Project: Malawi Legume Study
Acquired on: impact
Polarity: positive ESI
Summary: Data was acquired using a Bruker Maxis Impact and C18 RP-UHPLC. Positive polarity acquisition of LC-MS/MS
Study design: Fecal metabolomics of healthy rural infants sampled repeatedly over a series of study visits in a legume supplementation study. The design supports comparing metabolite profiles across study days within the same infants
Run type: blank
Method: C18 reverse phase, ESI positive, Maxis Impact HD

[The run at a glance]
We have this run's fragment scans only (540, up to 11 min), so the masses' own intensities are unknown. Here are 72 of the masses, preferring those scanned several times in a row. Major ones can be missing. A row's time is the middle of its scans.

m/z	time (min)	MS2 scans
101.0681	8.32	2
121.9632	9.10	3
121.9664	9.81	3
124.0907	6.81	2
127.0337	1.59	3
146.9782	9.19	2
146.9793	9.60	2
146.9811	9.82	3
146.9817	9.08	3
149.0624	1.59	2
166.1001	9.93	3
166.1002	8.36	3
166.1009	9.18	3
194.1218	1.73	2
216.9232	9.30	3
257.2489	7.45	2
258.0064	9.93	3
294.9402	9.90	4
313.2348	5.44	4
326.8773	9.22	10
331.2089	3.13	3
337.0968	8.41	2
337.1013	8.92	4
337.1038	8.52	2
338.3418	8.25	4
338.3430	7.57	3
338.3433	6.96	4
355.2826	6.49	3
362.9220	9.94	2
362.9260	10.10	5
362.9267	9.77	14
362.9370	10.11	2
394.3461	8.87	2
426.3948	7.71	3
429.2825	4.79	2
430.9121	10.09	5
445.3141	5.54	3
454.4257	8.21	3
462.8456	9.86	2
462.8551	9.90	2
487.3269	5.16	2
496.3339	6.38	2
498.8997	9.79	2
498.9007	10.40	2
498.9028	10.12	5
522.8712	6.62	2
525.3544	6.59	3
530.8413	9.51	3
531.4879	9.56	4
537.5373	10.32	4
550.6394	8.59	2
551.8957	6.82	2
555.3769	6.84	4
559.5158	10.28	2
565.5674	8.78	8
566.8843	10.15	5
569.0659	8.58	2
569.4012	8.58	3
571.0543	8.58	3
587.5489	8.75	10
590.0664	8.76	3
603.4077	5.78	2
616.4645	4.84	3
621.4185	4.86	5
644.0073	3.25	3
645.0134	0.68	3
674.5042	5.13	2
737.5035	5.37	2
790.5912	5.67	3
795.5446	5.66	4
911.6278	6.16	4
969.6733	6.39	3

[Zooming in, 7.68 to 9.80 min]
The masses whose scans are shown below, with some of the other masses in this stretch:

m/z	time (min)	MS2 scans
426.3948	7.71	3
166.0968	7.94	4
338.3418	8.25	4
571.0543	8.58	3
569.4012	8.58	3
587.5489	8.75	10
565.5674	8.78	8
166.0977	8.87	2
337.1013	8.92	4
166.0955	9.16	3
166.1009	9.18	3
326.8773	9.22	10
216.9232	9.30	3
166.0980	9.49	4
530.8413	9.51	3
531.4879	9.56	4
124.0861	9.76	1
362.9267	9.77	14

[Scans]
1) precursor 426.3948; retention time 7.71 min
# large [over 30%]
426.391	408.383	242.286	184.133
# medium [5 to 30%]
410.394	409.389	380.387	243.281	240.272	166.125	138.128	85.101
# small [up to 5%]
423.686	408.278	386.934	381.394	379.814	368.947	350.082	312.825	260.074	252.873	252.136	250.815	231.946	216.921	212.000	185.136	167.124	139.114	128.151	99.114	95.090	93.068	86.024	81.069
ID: Likely formula C26H51NO3 ([M+H]+, ion C26H52NO3+). Confidence 0.97. Likely class: Fatty Acyls.
Peak formulas, by exact mass: 85.101 = C6H13+ | 138.128 = C9H16N+ | 184.133 = C10H18NO2+ | 242.286 = C16H36N+ | 380.387 = C25H50NO+ loss of CH2O2 | 408.383 = C26H50NO2+ loss of H2O | 426.391 = precursor
Ranked candidates for C26H51NO3 [M+H]+: CCCCCCCCCCCCCCCCNC(=O)CCCCCCCCC(=O)O (in silico) (0.18) | not listed (0.82)

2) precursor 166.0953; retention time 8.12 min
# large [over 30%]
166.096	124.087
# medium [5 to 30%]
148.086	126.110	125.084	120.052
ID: Likely formula C6H13N3O ([M+Na]+, ion C6H13N3NaO+). Confidence 0.90.
Peak formulas, by exact mass: 120.052 = C4H7N3Na+ loss of C2H6O | 124.087 = C6H10N3+ | 148.086 = C6H11N3Na+ loss of H2O | 166.096 = precursor

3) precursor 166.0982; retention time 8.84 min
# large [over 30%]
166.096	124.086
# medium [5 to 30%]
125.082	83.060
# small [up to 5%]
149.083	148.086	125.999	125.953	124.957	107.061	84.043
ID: Likely formula C8H11N3O ([M+H]+, ion C8H12N3O+). Confidence 0.95. Likely class: Organonitrogen compounds.
Peak formulas, by exact mass: 83.060 = C4H7N2+ loss of C4H5NO | 107.061 = C6H7N2+ loss of C2H5NO | 124.086 = C6H10N3+ loss of C2H2O | 166.096 = precursor
Ranked candidates for C8H11N3O [M+H]+: N-(4,6-dimethylpyrimidin-2-yl)acetamide, CC(=O)Nc1nc(C)cc(C)n1 (0.05) | N-(2,5-dimethylpyrimidin-4-yl)acetamide, CC(=O)Nc1nc(C)ncc1C (in silico) (0.05) | not listed (0.90)

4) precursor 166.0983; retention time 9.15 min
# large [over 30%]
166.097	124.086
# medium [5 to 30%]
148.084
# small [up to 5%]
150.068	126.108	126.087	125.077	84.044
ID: Likely formula C8H11N3O ([M+H]+, ion C8H12N3O+). Confidence 0.96. Likely class: Organonitrogen compounds.
Peak formulas, by exact mass: 84.044 = C4H6NO+ loss of C4H6N2 | 124.086 = C6H10N3+ loss of C2H2O | 166.097 = precursor
Ranked candidates for C8H11N3O [M+H]+: N-(4,6-dimethylpyrimidin-2-yl)acetamide, CC(=O)Nc1nc(C)cc(C)n1 (0.05) | N-(2,5-dimethylpyrimidin-4-yl)acetamide, CC(=O)Nc1nc(C)ncc1C (in silico) (0.05) | not listed (0.90)

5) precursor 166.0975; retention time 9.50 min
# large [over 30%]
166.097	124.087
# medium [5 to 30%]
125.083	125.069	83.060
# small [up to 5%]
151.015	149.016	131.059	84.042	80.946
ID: Likely formula C8H11N3O ([M+H]+, ion C8H12N3O+). Confidence 0.98. Likely class: Organonitrogen compounds.
Peak formulas, by exact mass: 83.060 = C4H7N2+ loss of C4H5NO | 124.087 = C6H10N3+ loss of C2H2O | 166.097 = precursor
Ranked candidates for C8H11N3O [M+H]+: N-(2,5-dimethylpyrimidin-4-yl)acetamide, CC(=O)Nc1nc(C)ncc1C (in silico) (0.08) | N-(2,6-dimethylpyrimidin-4-yl)acetamide, CC(=O)Nc1cc(C)nc(C)n1 (in silico) (0.06) | N-(4,6-dimethylpyrimidin-2-yl)acetamide, CC(=O)Nc1nc(C)cc(C)n1 (0.06) | not listed (0.80)

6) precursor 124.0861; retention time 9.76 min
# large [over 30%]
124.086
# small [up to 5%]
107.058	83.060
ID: Composition C6H10N3+; not identified further. Confidence 1.00. Likely class: Diazines.
Peak formulas, by exact mass: 83.060 = C4H7N2+ loss of C2H3N | 124.086 = precursor

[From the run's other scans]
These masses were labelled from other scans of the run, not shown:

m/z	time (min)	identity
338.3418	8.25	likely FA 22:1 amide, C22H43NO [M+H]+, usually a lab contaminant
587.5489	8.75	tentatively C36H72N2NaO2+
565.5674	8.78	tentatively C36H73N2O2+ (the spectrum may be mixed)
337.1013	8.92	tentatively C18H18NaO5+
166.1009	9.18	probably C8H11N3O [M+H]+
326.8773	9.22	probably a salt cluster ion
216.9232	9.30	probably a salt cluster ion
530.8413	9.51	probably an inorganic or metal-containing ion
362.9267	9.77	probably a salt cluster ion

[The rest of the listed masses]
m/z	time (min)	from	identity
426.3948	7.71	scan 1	probably C26H51NO3 [M+H]+
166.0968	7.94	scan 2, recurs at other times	probably C6H13N3O [M+Na]+ (perhaps background, or a peak's tail)
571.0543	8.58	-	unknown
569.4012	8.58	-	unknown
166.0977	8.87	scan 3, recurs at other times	probably C8H11N3O [M+H]+ (perhaps background, or a peak's tail)
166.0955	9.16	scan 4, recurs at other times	probably C8H11N3O [M+H]+ (perhaps background, or a peak's tail)
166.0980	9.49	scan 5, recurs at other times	probably C8H11N3O [M+H]+ (perhaps background, or a peak's tail)
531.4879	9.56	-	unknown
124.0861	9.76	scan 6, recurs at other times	C6H10N3+ (perhaps background, or a peak's tail)